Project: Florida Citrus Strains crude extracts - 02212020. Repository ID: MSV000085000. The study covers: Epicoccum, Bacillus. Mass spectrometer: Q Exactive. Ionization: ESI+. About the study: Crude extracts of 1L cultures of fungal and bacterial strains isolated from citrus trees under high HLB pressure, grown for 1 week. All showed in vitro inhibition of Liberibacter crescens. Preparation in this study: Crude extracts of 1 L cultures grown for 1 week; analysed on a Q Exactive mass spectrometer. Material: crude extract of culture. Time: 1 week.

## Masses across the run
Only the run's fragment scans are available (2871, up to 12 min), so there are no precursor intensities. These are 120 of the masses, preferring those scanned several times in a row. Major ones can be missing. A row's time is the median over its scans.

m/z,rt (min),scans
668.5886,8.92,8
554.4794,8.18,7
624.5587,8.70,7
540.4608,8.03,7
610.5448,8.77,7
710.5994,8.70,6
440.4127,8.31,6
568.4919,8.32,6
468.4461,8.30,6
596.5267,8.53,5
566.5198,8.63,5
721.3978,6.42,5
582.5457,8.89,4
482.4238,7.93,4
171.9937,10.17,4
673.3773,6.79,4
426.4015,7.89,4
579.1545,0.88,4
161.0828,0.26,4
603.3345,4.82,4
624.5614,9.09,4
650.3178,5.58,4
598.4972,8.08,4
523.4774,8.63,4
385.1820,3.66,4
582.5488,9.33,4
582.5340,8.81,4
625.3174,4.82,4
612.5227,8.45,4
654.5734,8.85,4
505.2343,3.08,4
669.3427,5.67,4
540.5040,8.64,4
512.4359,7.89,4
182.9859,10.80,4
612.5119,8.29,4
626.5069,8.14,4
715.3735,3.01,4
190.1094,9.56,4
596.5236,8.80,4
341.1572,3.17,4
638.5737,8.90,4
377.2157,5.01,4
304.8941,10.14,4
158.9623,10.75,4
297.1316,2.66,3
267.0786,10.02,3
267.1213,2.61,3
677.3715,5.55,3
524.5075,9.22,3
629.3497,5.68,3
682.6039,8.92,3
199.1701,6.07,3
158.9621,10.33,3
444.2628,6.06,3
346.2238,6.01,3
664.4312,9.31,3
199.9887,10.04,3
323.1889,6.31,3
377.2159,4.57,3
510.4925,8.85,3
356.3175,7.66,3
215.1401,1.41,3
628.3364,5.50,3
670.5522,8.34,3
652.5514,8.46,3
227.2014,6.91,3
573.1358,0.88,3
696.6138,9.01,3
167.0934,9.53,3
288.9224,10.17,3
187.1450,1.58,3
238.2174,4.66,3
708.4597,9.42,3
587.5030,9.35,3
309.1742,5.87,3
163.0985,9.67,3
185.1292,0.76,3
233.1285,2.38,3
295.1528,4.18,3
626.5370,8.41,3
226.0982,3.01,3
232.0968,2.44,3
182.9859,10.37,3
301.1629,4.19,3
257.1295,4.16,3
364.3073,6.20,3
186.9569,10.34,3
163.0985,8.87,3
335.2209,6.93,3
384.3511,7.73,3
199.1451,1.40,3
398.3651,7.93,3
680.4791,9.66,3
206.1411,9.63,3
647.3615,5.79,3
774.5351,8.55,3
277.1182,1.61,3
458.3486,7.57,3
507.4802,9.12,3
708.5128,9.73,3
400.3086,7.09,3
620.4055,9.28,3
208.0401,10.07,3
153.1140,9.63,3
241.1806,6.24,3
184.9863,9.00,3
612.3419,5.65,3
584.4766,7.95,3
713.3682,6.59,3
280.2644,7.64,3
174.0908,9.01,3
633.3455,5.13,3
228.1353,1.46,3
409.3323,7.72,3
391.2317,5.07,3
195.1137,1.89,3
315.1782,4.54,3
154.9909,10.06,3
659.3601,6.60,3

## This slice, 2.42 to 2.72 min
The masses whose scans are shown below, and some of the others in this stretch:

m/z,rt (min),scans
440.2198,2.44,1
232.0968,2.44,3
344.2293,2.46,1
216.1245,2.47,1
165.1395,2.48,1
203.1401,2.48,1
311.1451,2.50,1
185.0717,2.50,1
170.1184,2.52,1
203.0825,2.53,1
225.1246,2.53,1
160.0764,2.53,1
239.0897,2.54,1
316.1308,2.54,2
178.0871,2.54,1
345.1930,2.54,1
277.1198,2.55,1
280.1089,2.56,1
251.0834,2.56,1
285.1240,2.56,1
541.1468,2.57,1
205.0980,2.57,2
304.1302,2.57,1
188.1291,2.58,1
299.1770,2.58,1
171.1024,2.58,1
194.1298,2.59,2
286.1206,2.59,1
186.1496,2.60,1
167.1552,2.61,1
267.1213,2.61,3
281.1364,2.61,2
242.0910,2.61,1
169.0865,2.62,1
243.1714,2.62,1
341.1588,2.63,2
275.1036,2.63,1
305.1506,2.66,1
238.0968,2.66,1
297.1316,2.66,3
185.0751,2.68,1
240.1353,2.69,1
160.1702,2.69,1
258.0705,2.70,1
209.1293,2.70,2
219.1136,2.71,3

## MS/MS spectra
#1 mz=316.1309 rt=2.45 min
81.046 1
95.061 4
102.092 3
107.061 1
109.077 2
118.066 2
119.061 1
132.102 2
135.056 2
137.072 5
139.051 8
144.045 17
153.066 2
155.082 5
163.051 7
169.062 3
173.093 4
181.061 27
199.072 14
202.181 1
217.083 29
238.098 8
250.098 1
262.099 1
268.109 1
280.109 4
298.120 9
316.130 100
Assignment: Ion C16H18N3O4+, likely [M+H]+ of C16H17N3O4; structure open. Confidence 0.98. Likely class: Indoles and derivatives.
Peak assignments: m/z 81.046 C4H5N2+; m/z 95.061 C5H7N2+; m/z 102.092 C5H12NO+; m/z 107.061 C6H7N2+; m/z 109.077 C6H9N2+; m/z 118.066 C8H8N+; m/z 119.061 C7H7N2+; m/z 135.056 C7H7N2O+; m/z 137.072 C7H9N2O+; m/z 139.051 C6H7N2O2+; m/z 144.045 C9H6NO+; m/z 153.066 C7H9N2O2+; m/z 155.082 C7H11N2O2+; m/z 163.051 C8H7N2O2+; m/z 169.062 C7H9N2O3+; m/z 173.093 C7H13N2O3+; m/z 181.061 C8H9N2O3+; m/z 199.072 C8H11N2O4+; m/z 238.098 C14H12N3O+; m/z 262.099 C16H12N3O+; m/z 268.109 C15H14N3O2+; m/z 280.109 C16H14N3O2+; m/z 298.120 C16H16N3O3+; m/z 316.130 C16H18N3O4+ (precursor)

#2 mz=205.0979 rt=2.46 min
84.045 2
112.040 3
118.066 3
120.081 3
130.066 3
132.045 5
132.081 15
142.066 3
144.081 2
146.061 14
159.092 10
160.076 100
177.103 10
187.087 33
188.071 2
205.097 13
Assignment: Ion C11H13N2O2+, likely [M+H]+ of C11H12N2O2; structure open. Confidence 0.95. Likely class: Indoles and derivatives.
Peak assignments: m/z 132.045 C8H6NO+; m/z 132.081 C9H10N+; m/z 146.061 C9H8NO+; m/z 159.092 C10H11N2+; m/z 160.076 C10H10NO+; m/z 177.103 C10H13N2O+; m/z 187.087 C11H11N2O+; m/z 205.097 C11H13N2O2+ (precursor)

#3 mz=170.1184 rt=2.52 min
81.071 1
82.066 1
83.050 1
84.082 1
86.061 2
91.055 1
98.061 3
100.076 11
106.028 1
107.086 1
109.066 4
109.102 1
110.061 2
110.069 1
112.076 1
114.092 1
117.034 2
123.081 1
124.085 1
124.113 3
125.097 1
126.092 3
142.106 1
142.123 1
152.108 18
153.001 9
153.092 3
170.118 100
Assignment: Ion formula C9H16NO2+; adduct and structure open. Confidence 0.93.
Peak assignments: m/z 81.071 C6H9+; m/z 84.082 C5H10N+; m/z 86.061 C4H8NO+; m/z 91.055 C7H7+; m/z 98.061 C5H8NO+; m/z 100.076 C5H10NO+; m/z 107.086 C8H11+; m/z 109.066 C7H9O+; m/z 110.061 C6H8NO+; m/z 114.092 C6H12NO+; m/z 124.113 C8H14N+; m/z 126.092 C7H12NO+; m/z 142.123 C8H16NO+; m/z 152.108 C9H14NO+; m/z 153.092 C9H13O2+; m/z 170.118 C9H16NO2+ (precursor)

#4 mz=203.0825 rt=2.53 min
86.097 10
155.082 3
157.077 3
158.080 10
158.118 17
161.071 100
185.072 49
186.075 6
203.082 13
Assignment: Ion C11H11N2O2+, likely [M+H]+ of C11H10N2O2; structure open. Confidence 0.96.
Peak assignments: m/z 161.071 C9H9N2O+; m/z 185.072 C11H9N2O+; m/z 203.082 C11H11N2O2+ (precursor)
Possible structures for C11H10N2O2 [M+H]+ (probability): 0.13 N-(4-oxo-1H-quinolin-3-yl)acetamide, CC(=O)Nc1c[nH]c2ccccc2c1=O; 0.87 other

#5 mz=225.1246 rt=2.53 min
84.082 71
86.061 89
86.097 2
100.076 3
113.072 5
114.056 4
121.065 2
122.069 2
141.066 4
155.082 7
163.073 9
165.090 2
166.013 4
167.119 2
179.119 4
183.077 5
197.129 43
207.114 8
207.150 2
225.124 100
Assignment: Ion C11H17N2O3+, likely [M+H]+ of C11H16N2O3; structure open. Confidence 0.86. Likely class: Carboxylic acids and derivatives.
Peak assignments: m/z 84.082 C5H10N+; m/z 86.061 C4H8NO+; m/z 113.072 C5H9N2O+; m/z 114.056 C5H8NO2+; m/z 141.066 C6H9N2O2+; m/z 155.082 C7H11N2O2+; m/z 179.119 C10H15N2O+; m/z 183.077 C8H11N2O3+; m/z 197.129 C10H17N2O2+; m/z 207.114 C11H15N2O2+; m/z 225.124 C11H17N2O3+ (precursor)

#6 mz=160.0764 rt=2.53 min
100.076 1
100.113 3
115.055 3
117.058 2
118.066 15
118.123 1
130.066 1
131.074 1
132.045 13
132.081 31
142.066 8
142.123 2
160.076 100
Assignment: Ion formula C10H10NO+; adduct and structure open. Confidence 1.00.
Peak assignments: m/z 115.055 C9H7+; m/z 118.066 C8H8N+; m/z 132.045 C8H6NO+; m/z 132.081 C9H10N+; m/z 142.066 C10H8N+; m/z 160.076 C10H10NO+ (precursor)

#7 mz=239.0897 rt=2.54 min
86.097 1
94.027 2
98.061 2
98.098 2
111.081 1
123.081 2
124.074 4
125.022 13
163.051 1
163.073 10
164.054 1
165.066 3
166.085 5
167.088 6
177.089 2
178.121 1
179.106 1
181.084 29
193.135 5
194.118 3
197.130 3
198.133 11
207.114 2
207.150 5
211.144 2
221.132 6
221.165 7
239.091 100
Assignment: Best ion formula, uncertain: C10H16NaO5+. Confidence 0.54.
Peak assignments: m/z 111.081 C7H11O+; m/z 123.081 C8H11O+; m/z 125.022 C4H6NaO3+; m/z 163.073 C8H12NaO2+; m/z 177.089 C9H14NaO2+; m/z 181.084 C8H14NaO3+; m/z 239.091 C10H16NaO5+ (precursor)

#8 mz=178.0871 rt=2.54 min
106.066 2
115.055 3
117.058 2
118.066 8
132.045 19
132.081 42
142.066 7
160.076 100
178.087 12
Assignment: Ion C10H12NO2+, likely [M+H]+ of C10H11NO2; structure open. Confidence 0.90.
Peak assignments: m/z 118.066 C8H8N+; m/z 132.045 C8H6NO+; m/z 132.081 C9H10N+; m/z 142.066 C10H8N+; m/z 160.076 C10H10NO+; m/z 178.087 C10H12NO2+ (precursor)
Possible structures for C10H11NO2 [M+H]+ (probability): 0.06 3-(2-hydroxyethyl)-1,3-dihydroindol-2-one, O=C1Nc2ccccc2C1CCO; 0.06 3-hydroxy-1,3,4,5-tetrahydro-1-benzazepin-2-one, O=C1Nc2ccccc2CCC1O; 0.04 3a-Hydroxyfuroindoline, OC12CCOC1Nc1ccccc12; 0.03 CC1c2ccccc2NC(=O)C1O (in silico); 0.81 other

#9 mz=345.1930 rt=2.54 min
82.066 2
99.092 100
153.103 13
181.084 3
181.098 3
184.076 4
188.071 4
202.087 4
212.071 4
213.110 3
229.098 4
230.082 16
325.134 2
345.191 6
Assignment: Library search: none. Candidate ion formulas, none certain: C18H25N4O3+ 0.69. If right, neutral C18H24N4O3, [M+H]+. Assuming C18H25N4O3+: assigned ions: 230.082 C13H12NO3+, 229.098 C13H13N2O2+, 212.071 C13H10NO2+, 202.087 C12H12NO2+, 153.103 C8H13N2O+, 99.092 C5H11N2+.

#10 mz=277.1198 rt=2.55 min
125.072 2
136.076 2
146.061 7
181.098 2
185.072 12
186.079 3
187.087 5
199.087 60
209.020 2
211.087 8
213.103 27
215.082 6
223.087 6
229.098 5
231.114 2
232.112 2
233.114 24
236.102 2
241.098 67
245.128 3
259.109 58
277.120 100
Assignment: Ion C14H17N2O4+, likely [M+H]+ of C14H16N2O4; structure open. Confidence 0.78.
Peak assignments: m/z 146.061 C9H8NO+; m/z 185.072 C11H9N2O+; m/z 187.087 C11H11N2O+; m/z 199.087 C12H11N2O+; m/z 211.087 C13H11N2O+; m/z 213.103 C13H13N2O+; m/z 215.082 C12H11N2O2+; m/z 223.087 C14H11N2O+; m/z 229.098 C13H13N2O2+; m/z 241.098 C14H13N2O2+; m/z 259.109 C14H15N2O3+; m/z 277.120 C14H17N2O4+ (precursor)

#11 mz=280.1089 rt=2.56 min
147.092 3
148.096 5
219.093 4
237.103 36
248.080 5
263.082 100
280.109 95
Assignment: Ion C16H14N3O2+, likely [M+H]+ of C16H13N3O2; structure open. Confidence 0.85.
Peak assignments: m/z 237.103 C15H13N2O+; m/z 263.082 C16H11N2O2+; m/z 280.109 C16H14N3O2+ (precursor)
Possible structures for C16H13N3O2 [M+H]+ (probability): 0.16 4-(3-methyl-4-oxophthalazin-1-yl)benzamide, Cn1nc(-c2ccc(C(N)=O)cc2)c2ccccc2c1=O; 0.06 4-[(2-hydroxy-1H-indol-3-yl)methylideneamino]benzamide, NC(=O)c1ccc(N=Cc2c(O)[nH]c3ccccc23)cc1; 0.78 other

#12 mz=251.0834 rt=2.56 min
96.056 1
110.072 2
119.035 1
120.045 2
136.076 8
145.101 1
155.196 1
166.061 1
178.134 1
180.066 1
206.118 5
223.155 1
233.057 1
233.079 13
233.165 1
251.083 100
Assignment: Ion formula C10H16N2NaO2S+; adduct and structure open. This ion alone may not settle the call.

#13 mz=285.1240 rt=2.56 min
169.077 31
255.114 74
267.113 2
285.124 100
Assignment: Ion C16H17N2O3+, likely [M+H]+ of C16H16N2O3; structure open. Confidence 0.85.
Peak assignments: m/z 169.077 C11H9N2+; m/z 255.114 C15H15N2O2+; m/z 285.124 C16H17N2O3+ (precursor)
Possible structures (probability): 0.08 Cc1[nH]c(=O)ccc1-c1cc(O)cc(N2C=COC2)c1C as [M+H]+; 0.03 CC1CN1C1=CC(=O)c2c(c(CO)c(C=CCO)n2C)C1=O as [M+H-H2O]+; 0.89 other

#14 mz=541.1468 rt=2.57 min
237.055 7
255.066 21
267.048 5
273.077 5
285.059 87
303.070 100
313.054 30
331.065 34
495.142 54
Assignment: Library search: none. No confident formula. Losses from the precursor: CH2O2 to 495.142.

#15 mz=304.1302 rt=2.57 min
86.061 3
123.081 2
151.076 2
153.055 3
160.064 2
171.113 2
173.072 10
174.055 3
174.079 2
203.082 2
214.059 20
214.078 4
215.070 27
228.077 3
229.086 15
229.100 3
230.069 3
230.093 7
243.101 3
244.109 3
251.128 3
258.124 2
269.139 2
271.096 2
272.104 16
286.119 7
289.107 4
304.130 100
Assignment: Tentatively COc1cc(N)ccc1NC1=CC(=O)C(NCCO)=CC1=O (C15H17N3O4, [M+H]+). Confidence 0.64.
Peak assignments: m/z 86.061 C4H8NO+; m/z 123.081 C8H11O+; m/z 151.076 C9H11O2+; m/z 153.055 C8H9O3+; m/z 173.072 C10H9N2O+; m/z 174.055 C10H8NO2+; m/z 203.082 C11H11N2O2+; m/z 215.070 C11H9N3O2+•; m/z 229.086 C12H11N3O2+•; m/z 230.069 C12H10N2O3+•; m/z 230.093 C12H12N3O2+; m/z 243.101 C13H13N3O2+•; m/z 244.109 C13H14N3O2+; m/z 251.128 C12H17N3O3+•; m/z 258.124 C14H16N3O2+; m/z 272.104 C14H14N3O3+; m/z 286.119 C15H16N3O3+; m/z 289.107 C14H15N3O4+•; m/z 304.130 C15H18N3O4+ (precursor)
Possible structures for C15H17N3O4 [M+H]+ (probability): 0.64 COc1cc(N)ccc1NC1=CC(=O)C(NCCO)=CC1=O; 0.36 other

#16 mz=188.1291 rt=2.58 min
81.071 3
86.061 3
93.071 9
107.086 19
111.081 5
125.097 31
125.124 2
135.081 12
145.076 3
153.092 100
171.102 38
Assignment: Ion C9H18NO3+, likely [M+NH4]+ of C9H14O3; structure open. Confidence 0.94. Likely class: Lactones.
Peak assignments: m/z 93.071 C7H9+; m/z 107.086 C8H11+; m/z 111.081 C7H11O+; m/z 125.097 C8H13O+; m/z 135.081 C9H11O+; m/z 153.092 C9H13O2+; m/z 171.102 C9H15O3+
Possible structures for C9H14O3 [M+NH4]+ (probability): 0.22 5-(4-oxopentyl)oxolan-2-one, CC(=O)CCCC1CCC(=O)O1; 0.04 6-(3-oxobutyl)oxan-2-one, CC(=O)CCC1CCCC(=O)O1; 0.74 other

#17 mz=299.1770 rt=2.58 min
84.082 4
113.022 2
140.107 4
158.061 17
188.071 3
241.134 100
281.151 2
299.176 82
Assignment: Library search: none. Candidate ion formulas, none certain: C18H23N2O2+ 0.73. If right, neutral C18H22N2O2, [M+H]+. Assuming C18H23N2O2+: assigned product ions: 241.134 C15H17N2O+, 158.061 C10H8NO+, 140.107 C8H14NO+.

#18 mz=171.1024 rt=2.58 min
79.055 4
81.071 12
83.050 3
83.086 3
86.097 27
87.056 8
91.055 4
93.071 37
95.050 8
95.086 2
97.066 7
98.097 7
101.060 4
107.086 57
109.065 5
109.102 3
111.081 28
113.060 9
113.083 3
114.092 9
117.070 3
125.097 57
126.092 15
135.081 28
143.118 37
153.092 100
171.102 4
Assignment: Elutes with scan 16, and the two masses fit one molecule, C9H14O3, as [M+NH4]+ there and [M+H]+ here. From this scan alone: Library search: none. No confident formula. Losses from the precursor: H2O to 153.092, CH2O2 to 125.097, C2H4O2 to 111.081, CH2O2 + H2O to 107.086. Fragments with one fitting formula: 126.092 C7H12NO+, 125.097 C8H13O+, 114.092 C6H12NO+, 113.060 C6H9O2+, 111.081 C7H11O+, 107.086 C8H11+, 98.097 C6H12N+, 97.066 C6H9O+, 95.050 C6H7O+, 93.071 C7H9+, 81.071 C6H9+.

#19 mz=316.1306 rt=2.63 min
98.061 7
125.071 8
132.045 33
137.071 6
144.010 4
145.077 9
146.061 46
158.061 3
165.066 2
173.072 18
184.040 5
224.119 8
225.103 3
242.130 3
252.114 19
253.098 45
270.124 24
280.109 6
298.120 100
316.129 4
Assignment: Ion C16H18N3O4+, likely [M+H]+ of C16H17N3O4; structure open. Confidence 0.98.
Peak assignments: m/z 98.061 C5H8NO+; m/z 125.071 C6H9N2O+; m/z 132.045 C8H6NO+; m/z 137.071 C7H9N2O+; m/z 145.077 C9H9N2+; m/z 146.061 C9H8NO+; m/z 173.072 C10H9N2O+; m/z 184.040 C11H6NO2+; m/z 224.119 C14H14N3+; m/z 252.114 C15H14N3O+; m/z 253.098 C15H13N2O2+; m/z 270.124 C15H16N3O2+; m/z 280.109 C16H14N3O2+; m/z 298.120 C16H16N3O3+; m/z 316.129 C16H18N3O4+ (precursor)
Possible structures for C16H17N3O4 [M+H]+ (probability): 0.34 Asperochramide D, O=C1NC(CC2(O)C(=O)Nc3ccccc32)C(=O)N2CCCC12; 0.03 O=C1C2CC3(O)c4cccc(O)c4NC3N2C(=O)C2CCCN12 (in silico); 0.63 other

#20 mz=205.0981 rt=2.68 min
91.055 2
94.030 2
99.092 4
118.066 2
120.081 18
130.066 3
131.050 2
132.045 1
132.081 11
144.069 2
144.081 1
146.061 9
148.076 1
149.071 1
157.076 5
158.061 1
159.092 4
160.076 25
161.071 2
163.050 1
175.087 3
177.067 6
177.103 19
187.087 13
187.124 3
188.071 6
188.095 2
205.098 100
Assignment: Ion C11H13N2O2+, likely [M+H]+ of C11H12N2O2; structure open. Confidence 0.83.
Peak assignments: m/z 91.055 C7H7+; m/z 94.030 C5H4NO+; m/z 118.066 C8H8N+; m/z 120.081 C8H10N+; m/z 130.066 C9H8N+; m/z 131.050 C9H7O+; m/z 132.045 C8H6NO+; m/z 132.081 C9H10N+; m/z 144.081 C10H10N+; m/z 146.061 C9H8NO+; m/z 148.076 C9H10NO+; m/z 149.071 C8H9N2O+; m/z 157.076 C10H9N2+; m/z 158.061 C10H8NO+; m/z 159.092 C10H11N2+; m/z 160.076 C10H10NO+; m/z 161.071 C9H9N2O+; m/z 163.050 C8H7N2O2+; m/z 175.087 C10H11N2O+; m/z 177.067 C9H9N2O2+; m/z 177.103 C10H13N2O+; m/z 187.087 C11H11N2O+; m/z 188.071 C11H10NO2+; m/z 205.098 C11H13N2O2+ (precursor)

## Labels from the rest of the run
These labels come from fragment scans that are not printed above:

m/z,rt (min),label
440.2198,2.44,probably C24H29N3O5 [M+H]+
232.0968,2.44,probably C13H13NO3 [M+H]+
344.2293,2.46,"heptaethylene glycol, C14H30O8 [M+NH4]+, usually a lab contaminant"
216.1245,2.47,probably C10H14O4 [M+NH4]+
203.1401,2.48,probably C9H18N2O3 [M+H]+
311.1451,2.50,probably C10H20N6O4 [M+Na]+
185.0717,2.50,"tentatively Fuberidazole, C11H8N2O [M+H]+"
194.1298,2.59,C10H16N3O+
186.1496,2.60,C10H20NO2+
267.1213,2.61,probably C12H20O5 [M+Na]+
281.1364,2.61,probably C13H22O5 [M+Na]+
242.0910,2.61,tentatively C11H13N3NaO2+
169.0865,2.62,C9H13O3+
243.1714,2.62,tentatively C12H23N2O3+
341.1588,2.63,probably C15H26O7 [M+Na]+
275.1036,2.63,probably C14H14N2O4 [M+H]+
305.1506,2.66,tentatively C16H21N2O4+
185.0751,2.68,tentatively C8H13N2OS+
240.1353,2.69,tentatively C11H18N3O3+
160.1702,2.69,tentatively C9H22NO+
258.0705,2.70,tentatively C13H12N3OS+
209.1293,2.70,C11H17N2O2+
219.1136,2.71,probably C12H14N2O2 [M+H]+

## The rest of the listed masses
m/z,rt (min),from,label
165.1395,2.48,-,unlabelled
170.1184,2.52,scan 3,C9H16NO2+
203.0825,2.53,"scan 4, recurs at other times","probably C11H10N2O2 [M+H]+ (perhaps background, or a peak's tail)"
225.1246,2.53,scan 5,probably C11H16N2O3 [M+H]+
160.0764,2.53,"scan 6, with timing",probably [M+H-H2O]+ of the molecule that gives 178.0871 (C10H11NO2)
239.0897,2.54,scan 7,tentatively C10H16NaO5+
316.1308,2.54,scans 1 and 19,probably C16H17N3O4 [M+H]+
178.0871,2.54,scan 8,probably C10H11NO2 [M+H]+
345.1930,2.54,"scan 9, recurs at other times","unlabelled (perhaps background, or a peak's tail)"
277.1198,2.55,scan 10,probably C14H16N2O4 [M+H]+
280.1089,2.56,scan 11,probably C16H13N3O2 [M+H]+
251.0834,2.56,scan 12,probably C10H16N2NaO2S+
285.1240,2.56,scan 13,probably C16H16N2O3 [M+H]+
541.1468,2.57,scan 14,unlabelled
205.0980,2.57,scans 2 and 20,probably C11H12N2O2 [M+H]+
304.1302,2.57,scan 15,"tentatively COc1cc(N)ccc1NC1=CC(=O)C(NCCO)=CC1=O, C15H17N3O4 [M+H]+"
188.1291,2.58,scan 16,probably C9H14O3 [M+NH4]+
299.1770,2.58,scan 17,unlabelled
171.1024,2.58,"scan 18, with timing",probably [M+H]+ of the molecule that gives 188.1291 (C9H14O3)
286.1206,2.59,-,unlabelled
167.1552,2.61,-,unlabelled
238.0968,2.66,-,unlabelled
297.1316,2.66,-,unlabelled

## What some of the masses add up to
- At 2.54 min, 2 masses probably come from one molecule, C10H11NO2: 178.0871 [M+H]+ and 160.0764 [M+H-H2O]+.
- At 2.58 min, 2 masses probably come from one molecule, C9H14O3: 188.1291 [M+NH4]+ and 171.1024 [M+H]+.